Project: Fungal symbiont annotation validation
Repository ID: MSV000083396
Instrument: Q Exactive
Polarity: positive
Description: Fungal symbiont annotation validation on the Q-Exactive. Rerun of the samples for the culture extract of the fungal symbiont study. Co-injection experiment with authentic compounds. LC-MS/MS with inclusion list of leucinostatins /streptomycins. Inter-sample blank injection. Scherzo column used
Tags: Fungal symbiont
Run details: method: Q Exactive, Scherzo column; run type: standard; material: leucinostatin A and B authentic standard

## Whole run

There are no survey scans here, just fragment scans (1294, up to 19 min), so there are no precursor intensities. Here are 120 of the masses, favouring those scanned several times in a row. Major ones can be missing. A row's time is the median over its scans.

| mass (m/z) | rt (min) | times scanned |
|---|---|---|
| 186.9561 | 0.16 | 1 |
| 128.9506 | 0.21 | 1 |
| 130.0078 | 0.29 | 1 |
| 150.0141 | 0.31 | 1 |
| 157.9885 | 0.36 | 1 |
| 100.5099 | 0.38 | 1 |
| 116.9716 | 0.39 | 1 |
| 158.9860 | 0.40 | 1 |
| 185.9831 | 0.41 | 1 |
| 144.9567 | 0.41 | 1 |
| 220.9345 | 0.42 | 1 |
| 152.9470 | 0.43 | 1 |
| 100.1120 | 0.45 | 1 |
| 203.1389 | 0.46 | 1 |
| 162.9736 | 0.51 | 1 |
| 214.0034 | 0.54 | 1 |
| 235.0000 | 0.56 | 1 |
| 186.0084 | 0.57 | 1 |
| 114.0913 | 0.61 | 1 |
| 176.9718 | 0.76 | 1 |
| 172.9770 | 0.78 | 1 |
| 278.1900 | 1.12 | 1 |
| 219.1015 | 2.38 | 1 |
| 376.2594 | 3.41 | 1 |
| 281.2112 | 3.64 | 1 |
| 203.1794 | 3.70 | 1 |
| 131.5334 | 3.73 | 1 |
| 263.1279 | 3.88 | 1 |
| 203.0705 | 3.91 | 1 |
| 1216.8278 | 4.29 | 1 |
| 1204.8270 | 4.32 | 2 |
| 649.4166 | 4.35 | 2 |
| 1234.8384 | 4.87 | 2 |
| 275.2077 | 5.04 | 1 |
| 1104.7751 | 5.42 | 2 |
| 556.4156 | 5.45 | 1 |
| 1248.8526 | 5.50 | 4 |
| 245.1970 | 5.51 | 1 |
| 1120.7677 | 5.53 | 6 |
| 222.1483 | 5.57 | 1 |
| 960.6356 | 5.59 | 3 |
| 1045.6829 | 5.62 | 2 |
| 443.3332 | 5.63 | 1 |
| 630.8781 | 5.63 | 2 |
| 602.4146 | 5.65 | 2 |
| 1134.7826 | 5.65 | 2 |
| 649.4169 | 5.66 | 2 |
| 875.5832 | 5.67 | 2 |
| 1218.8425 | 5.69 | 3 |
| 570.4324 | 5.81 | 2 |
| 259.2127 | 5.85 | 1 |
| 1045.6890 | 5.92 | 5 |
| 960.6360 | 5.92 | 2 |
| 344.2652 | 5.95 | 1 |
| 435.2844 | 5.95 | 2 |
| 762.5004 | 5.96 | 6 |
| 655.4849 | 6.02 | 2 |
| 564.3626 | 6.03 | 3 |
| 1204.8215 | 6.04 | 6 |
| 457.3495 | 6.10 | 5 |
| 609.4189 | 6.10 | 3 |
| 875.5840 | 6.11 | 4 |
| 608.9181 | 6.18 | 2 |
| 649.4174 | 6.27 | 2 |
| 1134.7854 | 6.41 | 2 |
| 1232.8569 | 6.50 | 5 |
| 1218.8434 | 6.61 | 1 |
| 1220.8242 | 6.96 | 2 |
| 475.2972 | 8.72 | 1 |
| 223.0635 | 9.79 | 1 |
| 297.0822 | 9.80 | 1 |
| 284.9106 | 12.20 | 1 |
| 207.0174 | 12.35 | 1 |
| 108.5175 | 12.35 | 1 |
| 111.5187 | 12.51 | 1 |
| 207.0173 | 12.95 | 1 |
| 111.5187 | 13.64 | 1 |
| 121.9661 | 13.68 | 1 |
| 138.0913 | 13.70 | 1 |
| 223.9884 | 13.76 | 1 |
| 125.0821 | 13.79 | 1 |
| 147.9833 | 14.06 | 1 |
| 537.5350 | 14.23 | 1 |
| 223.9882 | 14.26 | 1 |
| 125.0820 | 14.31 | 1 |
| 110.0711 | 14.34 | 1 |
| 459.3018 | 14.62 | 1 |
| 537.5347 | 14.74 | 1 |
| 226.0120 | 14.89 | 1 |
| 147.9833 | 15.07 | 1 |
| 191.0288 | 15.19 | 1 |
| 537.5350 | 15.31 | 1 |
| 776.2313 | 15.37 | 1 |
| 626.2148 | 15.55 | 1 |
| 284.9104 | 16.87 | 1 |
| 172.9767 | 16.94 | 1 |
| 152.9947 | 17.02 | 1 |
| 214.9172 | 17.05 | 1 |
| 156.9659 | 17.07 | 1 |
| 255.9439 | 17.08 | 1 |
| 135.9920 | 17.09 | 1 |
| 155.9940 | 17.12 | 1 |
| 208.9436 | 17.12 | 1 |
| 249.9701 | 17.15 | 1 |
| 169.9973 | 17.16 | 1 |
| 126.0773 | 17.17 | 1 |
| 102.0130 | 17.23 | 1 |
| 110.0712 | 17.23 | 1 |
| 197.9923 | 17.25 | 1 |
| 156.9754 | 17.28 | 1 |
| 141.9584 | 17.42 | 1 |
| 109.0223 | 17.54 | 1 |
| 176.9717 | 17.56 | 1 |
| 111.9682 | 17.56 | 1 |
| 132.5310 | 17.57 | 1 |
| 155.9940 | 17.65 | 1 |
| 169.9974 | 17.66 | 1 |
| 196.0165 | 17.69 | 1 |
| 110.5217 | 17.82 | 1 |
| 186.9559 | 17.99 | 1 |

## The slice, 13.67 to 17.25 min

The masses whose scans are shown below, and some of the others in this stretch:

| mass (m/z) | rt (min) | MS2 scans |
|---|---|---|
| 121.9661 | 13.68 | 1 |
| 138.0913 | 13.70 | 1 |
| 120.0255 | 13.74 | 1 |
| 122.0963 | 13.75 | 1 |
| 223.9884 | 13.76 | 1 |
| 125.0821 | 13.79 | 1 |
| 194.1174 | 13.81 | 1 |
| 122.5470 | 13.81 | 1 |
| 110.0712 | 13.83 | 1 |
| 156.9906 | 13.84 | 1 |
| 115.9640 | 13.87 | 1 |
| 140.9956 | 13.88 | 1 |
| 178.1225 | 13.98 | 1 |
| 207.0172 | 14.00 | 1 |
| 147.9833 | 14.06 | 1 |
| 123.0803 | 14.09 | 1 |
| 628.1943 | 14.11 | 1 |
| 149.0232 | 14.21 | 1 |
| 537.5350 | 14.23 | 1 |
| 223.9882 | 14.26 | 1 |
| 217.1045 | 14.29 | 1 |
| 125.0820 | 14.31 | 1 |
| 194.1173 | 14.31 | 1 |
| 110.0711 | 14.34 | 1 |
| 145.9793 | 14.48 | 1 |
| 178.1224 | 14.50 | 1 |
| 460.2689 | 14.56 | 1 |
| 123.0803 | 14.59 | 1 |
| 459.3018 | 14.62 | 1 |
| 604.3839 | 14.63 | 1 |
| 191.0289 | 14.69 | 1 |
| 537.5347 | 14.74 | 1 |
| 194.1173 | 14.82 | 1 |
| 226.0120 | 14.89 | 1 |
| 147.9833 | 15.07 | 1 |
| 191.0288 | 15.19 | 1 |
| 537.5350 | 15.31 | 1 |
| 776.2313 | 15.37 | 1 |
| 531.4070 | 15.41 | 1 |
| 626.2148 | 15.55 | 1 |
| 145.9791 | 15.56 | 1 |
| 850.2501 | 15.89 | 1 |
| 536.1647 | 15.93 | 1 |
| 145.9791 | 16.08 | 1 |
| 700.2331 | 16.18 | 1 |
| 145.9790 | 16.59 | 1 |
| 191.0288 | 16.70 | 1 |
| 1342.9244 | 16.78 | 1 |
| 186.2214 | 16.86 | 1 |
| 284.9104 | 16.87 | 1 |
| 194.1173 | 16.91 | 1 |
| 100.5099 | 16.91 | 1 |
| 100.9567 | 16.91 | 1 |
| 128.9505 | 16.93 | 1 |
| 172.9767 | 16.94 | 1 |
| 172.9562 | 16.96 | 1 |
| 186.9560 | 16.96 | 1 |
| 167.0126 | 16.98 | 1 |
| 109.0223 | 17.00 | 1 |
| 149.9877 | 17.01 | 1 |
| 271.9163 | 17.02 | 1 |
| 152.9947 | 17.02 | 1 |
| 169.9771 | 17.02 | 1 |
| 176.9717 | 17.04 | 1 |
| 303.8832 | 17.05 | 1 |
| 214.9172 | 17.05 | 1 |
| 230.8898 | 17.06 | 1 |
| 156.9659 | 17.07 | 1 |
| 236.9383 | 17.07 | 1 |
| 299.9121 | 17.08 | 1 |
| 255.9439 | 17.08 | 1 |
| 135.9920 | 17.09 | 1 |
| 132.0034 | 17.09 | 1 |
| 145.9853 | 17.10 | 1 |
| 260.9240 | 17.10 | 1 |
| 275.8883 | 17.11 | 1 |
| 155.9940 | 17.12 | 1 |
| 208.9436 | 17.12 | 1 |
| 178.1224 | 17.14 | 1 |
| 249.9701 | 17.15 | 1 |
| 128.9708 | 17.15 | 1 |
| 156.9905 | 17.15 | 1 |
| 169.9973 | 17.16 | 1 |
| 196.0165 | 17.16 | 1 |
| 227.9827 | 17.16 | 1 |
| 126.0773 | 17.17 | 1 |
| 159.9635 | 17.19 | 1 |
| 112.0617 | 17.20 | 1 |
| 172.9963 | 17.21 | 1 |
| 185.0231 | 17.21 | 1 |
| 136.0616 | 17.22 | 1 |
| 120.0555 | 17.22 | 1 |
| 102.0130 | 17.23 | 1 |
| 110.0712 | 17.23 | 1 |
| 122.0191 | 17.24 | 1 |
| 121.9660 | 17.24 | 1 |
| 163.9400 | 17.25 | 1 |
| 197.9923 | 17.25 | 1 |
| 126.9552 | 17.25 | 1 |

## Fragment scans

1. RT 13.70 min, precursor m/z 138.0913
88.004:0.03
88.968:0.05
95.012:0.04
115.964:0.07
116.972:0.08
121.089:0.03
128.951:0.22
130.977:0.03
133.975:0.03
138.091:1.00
Best ion formula, uncertain: C8H12NO+.

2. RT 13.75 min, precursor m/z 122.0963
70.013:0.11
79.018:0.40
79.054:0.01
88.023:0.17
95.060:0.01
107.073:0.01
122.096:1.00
Best ion formula, uncertain: C8H12N+. The call may need more than this one scan.

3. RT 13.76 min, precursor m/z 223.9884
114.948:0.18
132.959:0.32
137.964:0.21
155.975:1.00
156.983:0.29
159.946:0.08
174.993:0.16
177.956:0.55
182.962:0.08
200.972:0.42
Reads as inorganic or metal-containing ion. Confidence 0.80.

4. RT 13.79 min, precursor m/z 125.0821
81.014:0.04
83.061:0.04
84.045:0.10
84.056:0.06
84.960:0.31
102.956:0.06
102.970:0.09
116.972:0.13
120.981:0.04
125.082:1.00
Unknown.

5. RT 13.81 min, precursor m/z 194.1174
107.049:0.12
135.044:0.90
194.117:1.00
The ion is C11H16NO2+. Confidence 0.99.
Annotated peaks:
- 194.117 C11H16NO2+ precursor
- 135.044 C8H7O2+ (C3H9N lost)
- 107.049 C7H7O+ (C4H9NO lost)

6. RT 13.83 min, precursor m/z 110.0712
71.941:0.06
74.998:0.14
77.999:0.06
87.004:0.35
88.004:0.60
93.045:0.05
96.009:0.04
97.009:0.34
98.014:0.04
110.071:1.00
Best ion formula, uncertain: C5H8N3+. The call may need more than this one scan. Much of the strong signal is not assigned to this ion.

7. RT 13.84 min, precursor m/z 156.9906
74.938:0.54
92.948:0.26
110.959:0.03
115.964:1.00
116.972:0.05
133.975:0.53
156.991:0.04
Reads as inorganic or metal-containing ion. Confidence 0.80.

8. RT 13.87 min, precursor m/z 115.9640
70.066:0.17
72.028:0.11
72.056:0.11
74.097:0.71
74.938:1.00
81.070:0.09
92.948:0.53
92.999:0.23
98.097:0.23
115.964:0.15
No confident match or formula.

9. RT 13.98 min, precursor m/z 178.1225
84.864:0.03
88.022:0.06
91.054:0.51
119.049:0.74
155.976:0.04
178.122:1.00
The ion is C11H16NO+. Confidence 1.00.
Annotated peaks:
- 178.122 C11H16NO+ precursor
- 119.049 C8H7O+ (C3H9N lost)
- 91.054 C7H7+ (C4H9NO lost)
Possible structures for C11H16NO [M]+ (probability):
- trimethyl(phenacyl)azanium, C[N+](C)(C)CC(=O)c1ccccc1 (0.15)
- (2-formylphenyl)methyl-trimethylazanium, C[N+](C)(C)Cc1ccccc1C=O (0.05)
- other (0.80)

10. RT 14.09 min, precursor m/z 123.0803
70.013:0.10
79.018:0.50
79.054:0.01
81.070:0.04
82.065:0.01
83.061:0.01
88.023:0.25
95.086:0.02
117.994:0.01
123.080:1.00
C8H11O+; most likely C8H10O as [M+H]+. No structure assigned. Confidence 0.96.
Annotated peaks:
- 123.080 C8H11O+ precursor
- 95.086 C7H11+ (CO lost)
- 81.070 C6H9+ (C2H2O lost)
- 79.018 C5H3O+ (C3H8 lost)

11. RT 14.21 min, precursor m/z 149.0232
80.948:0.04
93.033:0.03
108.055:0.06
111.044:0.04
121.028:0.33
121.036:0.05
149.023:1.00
The ion is C8H5O3+. Confidence 1.00.
Annotated peaks:
- 149.023 C8H5O3+ precursor
- 121.028 C7H5O2+ (CO lost)
- 93.033 C6H5O+ (C2O2 lost)

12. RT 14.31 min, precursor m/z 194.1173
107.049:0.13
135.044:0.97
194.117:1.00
The ion is C11H16NO2+. Confidence 0.99.
Annotated peaks:
- 194.117 C11H16NO2+ precursor
- 135.044 C8H7O2+ (C3H9N lost)
- 107.049 C7H7O+ (C4H9NO lost)

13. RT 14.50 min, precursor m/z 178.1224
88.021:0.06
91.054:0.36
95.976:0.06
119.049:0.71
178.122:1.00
The ion is C11H16NO+. Confidence 1.00.
Annotated peaks:
- 178.122 C11H16NO+ precursor
- 119.049 C8H7O+ (C3H9N lost)
- 91.054 C7H7+ (C4H9NO lost)
Possible structures for C11H16NO [M]+ (probability):
- trimethyl(phenacyl)azanium, C[N+](C)(C)CC(=O)c1ccccc1 (0.15)
- (2-formylphenyl)methyl-trimethylazanium, C[N+](C)(C)Cc1ccccc1C=O (0.05)
- other (0.80)

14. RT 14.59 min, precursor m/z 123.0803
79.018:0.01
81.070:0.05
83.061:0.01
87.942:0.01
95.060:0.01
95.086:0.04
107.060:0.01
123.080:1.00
C8H11O+; most likely C8H10O as [M+H]+. No structure assigned. Confidence 0.94. Class: Phenols.
Annotated peaks:
- 123.080 C8H11O+ precursor
- 95.086 C7H11+ (CO lost)
- 81.070 C6H9+ (C2H2O lost)
- 79.018 C5H3O+ (C3H8 lost)
Possible structures for C8H10O [M+H]+ (probability):
- 3,4-Xylenol, Cc1ccc(O)cc1C (0.08)
- 2,6-Xylenol, Cc1cccc(C)c1O (0.06)
- 4-Ethylphenol, CCc1ccc(O)cc1 (0.05)
- 2,4-dimethylphenol, Cc1ccc(O)c(C)c1 (0.04)
- 2,3-dimethylphenol, Cc1cccc(O)c1C (0.04)
- other (0.73)

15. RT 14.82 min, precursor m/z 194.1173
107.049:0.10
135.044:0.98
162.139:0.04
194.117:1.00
The ion is C11H16NO2+. Confidence 0.99.
Annotated peaks:
- 194.117 C11H16NO2+ precursor
- 135.044 C8H7O2+ (C3H9N lost)
- 107.049 C7H7O+ (C4H9NO lost)

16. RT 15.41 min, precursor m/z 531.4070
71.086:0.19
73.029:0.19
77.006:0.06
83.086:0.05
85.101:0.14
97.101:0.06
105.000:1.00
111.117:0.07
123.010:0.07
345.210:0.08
Level 3: C30H58O5S | [M+H]+ | CCCCCCCCCCCCOC(=O)CCSCCC(=O)OCCCCCCC(O)CCCCC or isomer The spectrum does not place double bonds or branches. Class: Organic acids and derivatives > Carboxylic acids and derivatives.
Annotated peaks:
- 345.210 C18H33O4S+ (C12H26O lost)
- 123.010 C3H7O3S+
- 111.117 C8H15+
- 105.000 C3H5O2S+
- 97.101 C7H13+
- 85.101 C6H13+
- 83.086 C6H11+
- 77.006 C2H5OS+
- 73.029 C3H5O2+
- 71.086 C5H11+

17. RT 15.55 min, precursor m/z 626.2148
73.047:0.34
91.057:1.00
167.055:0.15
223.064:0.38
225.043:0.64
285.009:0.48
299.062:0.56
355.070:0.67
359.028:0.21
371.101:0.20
Reads as siloxane background ion. Confidence 0.95.

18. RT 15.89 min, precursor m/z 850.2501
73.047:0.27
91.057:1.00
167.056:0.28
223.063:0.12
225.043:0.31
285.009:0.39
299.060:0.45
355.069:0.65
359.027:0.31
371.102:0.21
Reads as siloxane background ion. Confidence 0.95.

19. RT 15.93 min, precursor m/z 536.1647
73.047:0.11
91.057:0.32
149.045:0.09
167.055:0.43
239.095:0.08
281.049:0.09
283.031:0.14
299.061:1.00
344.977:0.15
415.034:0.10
Reads as siloxane background ion. Confidence 0.95.

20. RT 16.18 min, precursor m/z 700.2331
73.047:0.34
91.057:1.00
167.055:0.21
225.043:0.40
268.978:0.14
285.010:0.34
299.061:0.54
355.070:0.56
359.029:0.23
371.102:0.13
Reads as siloxane background ion. Confidence 0.95.

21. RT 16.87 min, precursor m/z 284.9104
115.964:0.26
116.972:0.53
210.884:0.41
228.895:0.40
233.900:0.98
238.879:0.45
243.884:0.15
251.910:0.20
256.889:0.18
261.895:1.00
Reads as inorganic or metal-containing ion. Confidence 0.80.

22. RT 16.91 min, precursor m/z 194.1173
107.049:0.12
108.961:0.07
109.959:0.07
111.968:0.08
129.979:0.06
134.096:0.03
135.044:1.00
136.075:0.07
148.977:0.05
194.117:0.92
The ion is C11H16NO2+. Confidence 0.98.
Annotated peaks:
- 194.117 C11H16NO2+ precursor
- 136.075 C8H10NO+ (C3H6O lost)
- 135.044 C8H7O2+ (C3H9N lost)
- 107.049 C7H7O+ (C4H9NO lost)
Possible structures for C11H16NO2 [M]+ (probability):
- (4-carboxyphenyl)methyl-trimethylazanium, C[N+](C)(C)Cc1ccc(C(=O)O)cc1 (0.21)
- other (0.79)

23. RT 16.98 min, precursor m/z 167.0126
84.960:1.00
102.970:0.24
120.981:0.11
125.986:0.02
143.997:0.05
Reads as inorganic or metal-containing ion. Confidence 0.80.

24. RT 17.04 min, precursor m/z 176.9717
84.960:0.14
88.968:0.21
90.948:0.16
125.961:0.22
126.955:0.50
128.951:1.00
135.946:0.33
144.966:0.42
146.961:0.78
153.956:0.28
Reads as inorganic or metal-containing ion. Confidence 0.80.

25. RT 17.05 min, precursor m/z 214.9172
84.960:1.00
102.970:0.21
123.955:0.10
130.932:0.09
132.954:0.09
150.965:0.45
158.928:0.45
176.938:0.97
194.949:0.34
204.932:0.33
Reads as inorganic or metal-containing ion. Confidence 0.80.

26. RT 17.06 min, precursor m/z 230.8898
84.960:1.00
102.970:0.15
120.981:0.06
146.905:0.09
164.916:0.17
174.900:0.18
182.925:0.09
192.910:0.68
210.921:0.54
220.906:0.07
Reads as inorganic or metal-containing ion. Confidence 0.80.

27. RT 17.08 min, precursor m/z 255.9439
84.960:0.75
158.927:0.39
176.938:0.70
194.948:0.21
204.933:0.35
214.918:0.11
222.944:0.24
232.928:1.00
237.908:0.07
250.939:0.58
Reads as inorganic or metal-containing ion. Confidence 0.80.

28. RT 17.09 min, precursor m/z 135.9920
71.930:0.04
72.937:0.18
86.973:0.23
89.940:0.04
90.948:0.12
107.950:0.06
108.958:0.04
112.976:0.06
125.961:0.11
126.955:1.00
Reads as inorganic or metal-containing ion. Confidence 0.65.

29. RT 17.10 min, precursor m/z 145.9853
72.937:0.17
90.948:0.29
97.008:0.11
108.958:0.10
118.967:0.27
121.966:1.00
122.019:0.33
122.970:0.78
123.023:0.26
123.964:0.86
Reads as inorganic or metal-containing ion. Confidence 0.65.

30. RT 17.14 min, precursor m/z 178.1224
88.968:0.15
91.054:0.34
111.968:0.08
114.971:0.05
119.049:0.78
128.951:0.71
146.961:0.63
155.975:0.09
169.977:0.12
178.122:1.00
Best ion formula, uncertain: C11H16NO+. The call may need more than this one scan.

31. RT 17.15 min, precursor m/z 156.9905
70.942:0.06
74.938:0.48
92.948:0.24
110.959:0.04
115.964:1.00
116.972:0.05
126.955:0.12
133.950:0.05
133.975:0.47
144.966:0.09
Reads as inorganic or metal-containing ion. Confidence 0.80.

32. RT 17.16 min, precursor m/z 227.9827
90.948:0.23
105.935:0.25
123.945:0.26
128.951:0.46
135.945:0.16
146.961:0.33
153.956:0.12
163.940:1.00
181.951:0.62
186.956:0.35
Reads as inorganic or metal-containing ion. Confidence 0.80.

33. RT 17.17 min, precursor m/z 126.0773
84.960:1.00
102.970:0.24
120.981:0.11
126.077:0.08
Reads as inorganic or metal-containing ion. Confidence 0.80.

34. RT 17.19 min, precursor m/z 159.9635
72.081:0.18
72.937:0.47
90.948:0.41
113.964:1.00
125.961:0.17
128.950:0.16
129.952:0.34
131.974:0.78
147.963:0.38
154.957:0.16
Reads as inorganic or metal-containing ion. Confidence 0.80.

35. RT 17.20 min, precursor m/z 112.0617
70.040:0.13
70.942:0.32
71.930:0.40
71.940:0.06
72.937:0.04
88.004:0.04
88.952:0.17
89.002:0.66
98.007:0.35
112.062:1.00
Best ion formula, uncertain: C3H6N5+. Much of the strong signal is not assigned to this ion.

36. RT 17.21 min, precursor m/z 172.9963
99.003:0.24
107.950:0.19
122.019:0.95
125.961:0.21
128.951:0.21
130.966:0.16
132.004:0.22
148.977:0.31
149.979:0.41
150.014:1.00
Reads as inorganic or metal-containing ion. Confidence 0.80.

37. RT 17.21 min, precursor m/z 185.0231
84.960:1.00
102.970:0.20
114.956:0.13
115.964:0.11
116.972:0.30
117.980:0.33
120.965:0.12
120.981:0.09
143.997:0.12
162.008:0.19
Reads as inorganic or metal-containing ion. Confidence 0.80.

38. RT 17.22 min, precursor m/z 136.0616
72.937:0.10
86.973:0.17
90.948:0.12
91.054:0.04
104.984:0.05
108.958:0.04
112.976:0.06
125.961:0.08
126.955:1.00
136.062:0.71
The ion is C5H6N5+. Much of the strong signal is not assigned to this ion.

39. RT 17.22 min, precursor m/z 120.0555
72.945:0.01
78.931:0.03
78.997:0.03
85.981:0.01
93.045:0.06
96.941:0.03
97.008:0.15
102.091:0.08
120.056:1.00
Best ion formula, uncertain: C6H6N3+. The call may need more than this one scan.

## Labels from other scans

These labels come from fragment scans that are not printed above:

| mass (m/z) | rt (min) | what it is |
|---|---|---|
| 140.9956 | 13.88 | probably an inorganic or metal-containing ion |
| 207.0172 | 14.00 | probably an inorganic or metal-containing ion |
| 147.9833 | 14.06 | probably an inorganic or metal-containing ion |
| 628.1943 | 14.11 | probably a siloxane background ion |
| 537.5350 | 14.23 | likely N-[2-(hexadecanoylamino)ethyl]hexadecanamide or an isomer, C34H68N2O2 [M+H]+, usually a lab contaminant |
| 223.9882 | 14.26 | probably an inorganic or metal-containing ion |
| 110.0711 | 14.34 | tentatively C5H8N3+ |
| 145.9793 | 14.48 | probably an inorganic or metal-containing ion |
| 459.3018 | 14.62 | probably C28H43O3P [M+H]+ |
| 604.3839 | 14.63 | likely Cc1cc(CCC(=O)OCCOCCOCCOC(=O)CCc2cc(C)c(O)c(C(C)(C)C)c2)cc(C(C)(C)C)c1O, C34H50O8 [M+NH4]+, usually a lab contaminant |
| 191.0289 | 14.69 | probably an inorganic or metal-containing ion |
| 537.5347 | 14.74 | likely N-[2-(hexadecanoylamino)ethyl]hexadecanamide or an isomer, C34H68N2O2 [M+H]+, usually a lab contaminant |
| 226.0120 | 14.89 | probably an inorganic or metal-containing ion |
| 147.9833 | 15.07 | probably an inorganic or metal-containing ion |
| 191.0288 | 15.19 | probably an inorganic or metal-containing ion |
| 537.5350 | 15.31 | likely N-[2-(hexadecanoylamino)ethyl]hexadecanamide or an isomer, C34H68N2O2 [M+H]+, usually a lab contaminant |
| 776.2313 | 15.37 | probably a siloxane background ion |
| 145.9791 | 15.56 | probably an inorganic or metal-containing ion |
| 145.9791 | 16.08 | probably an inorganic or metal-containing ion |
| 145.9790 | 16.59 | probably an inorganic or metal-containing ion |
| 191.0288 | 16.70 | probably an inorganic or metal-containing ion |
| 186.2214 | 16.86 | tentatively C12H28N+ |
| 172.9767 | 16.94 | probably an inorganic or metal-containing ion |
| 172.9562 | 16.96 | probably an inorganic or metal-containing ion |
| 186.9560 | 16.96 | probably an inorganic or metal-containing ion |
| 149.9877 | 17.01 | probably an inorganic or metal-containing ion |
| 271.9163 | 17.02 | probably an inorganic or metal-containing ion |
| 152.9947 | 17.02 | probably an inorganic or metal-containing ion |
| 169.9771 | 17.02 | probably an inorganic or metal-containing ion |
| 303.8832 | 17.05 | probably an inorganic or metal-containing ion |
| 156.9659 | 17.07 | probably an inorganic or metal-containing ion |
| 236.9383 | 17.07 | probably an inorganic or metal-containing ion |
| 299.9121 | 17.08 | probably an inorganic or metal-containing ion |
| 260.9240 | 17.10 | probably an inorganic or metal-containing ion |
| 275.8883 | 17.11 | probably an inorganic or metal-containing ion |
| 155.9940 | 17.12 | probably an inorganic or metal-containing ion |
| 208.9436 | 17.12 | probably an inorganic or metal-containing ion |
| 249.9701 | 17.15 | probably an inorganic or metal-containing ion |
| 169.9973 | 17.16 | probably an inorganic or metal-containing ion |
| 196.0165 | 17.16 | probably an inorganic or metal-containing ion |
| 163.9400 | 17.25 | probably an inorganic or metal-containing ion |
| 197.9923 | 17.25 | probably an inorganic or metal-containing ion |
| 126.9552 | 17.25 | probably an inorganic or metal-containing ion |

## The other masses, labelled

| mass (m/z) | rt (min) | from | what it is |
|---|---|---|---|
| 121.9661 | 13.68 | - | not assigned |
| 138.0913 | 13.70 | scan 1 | tentatively C8H12NO+ |
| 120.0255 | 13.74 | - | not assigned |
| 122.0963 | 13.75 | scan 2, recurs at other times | tentatively C8H12N+ (perhaps background, or a peak's tail) |
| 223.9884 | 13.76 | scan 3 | probably an inorganic or metal-containing ion |
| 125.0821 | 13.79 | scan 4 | not assigned |
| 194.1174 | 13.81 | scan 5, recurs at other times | C11H16NO2+ (perhaps background, or a peak's tail) |
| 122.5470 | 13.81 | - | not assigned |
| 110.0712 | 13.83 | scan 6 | tentatively C5H8N3+ (the spectrum may be mixed) |
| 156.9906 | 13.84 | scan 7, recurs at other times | probably an inorganic or metal-containing ion (perhaps background, or a peak's tail) |
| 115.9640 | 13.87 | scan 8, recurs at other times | not assigned (perhaps background, or a peak's tail) |
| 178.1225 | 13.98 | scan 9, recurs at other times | C11H16NO+ (perhaps background, or a peak's tail) |
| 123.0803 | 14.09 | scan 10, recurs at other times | probably C8H10O [M+H]+ (perhaps background, or a peak's tail) |
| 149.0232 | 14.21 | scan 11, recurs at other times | C8H5O3+ (perhaps background, or a peak's tail) |
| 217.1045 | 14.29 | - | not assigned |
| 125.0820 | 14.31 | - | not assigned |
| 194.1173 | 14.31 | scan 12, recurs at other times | C11H16NO2+ (perhaps background, or a peak's tail) |
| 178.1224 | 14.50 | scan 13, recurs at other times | C11H16NO+ (perhaps background, or a peak's tail) |
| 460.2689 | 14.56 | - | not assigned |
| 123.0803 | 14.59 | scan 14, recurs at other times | probably C8H10O [M+H]+ (perhaps background, or a peak's tail) |
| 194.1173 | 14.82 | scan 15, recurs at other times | C11H16NO2+ (perhaps background, or a peak's tail) |
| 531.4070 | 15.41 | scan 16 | tentatively CCCCCCCCCCCCOC(=O)CCSCCC(=O)OCCCCCCC(O)CCCCC or an isomer, C30H58O5S [M+H]+, usually a lab contaminant |
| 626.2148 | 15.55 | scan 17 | probably a siloxane background ion |
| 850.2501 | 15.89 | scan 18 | probably a siloxane background ion |
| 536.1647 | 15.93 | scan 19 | probably a siloxane background ion |
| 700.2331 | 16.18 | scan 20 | probably a siloxane background ion |
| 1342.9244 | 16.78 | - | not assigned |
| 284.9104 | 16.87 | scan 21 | probably an inorganic or metal-containing ion |
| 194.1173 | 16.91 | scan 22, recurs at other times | C11H16NO2+ (perhaps background, or a peak's tail) |
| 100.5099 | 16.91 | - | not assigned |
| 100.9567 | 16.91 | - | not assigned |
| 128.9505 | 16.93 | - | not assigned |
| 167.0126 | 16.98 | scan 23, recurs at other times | probably an inorganic or metal-containing ion (perhaps background, or a peak's tail) |
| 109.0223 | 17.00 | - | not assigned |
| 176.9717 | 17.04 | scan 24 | probably an inorganic or metal-containing ion |
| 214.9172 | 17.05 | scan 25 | probably an inorganic or metal-containing ion |
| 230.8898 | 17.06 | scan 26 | probably an inorganic or metal-containing ion |
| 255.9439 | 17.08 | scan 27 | probably an inorganic or metal-containing ion |
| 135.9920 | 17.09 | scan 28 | probably an inorganic or metal-containing ion |
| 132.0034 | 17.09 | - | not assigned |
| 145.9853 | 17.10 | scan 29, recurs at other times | probably an inorganic or metal-containing ion (perhaps background, or a peak's tail) |
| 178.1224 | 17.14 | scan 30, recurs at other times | tentatively C11H16NO+ (perhaps background, or a peak's tail) |
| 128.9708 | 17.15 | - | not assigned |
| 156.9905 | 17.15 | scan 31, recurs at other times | probably an inorganic or metal-containing ion (perhaps background, or a peak's tail) |
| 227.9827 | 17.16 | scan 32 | probably an inorganic or metal-containing ion |
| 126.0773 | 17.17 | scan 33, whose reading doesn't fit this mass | not assigned |
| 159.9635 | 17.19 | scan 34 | probably an inorganic or metal-containing ion |
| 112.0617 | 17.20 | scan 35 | tentatively C3H6N5+ (the spectrum may be mixed) |
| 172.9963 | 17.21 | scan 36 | probably an inorganic or metal-containing ion |
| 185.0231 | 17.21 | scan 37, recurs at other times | probably an inorganic or metal-containing ion (perhaps background, or a peak's tail) |
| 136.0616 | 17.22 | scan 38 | probably C5H6N5+ (the spectrum may be mixed) |
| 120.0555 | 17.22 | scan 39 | tentatively C6H6N3+ |
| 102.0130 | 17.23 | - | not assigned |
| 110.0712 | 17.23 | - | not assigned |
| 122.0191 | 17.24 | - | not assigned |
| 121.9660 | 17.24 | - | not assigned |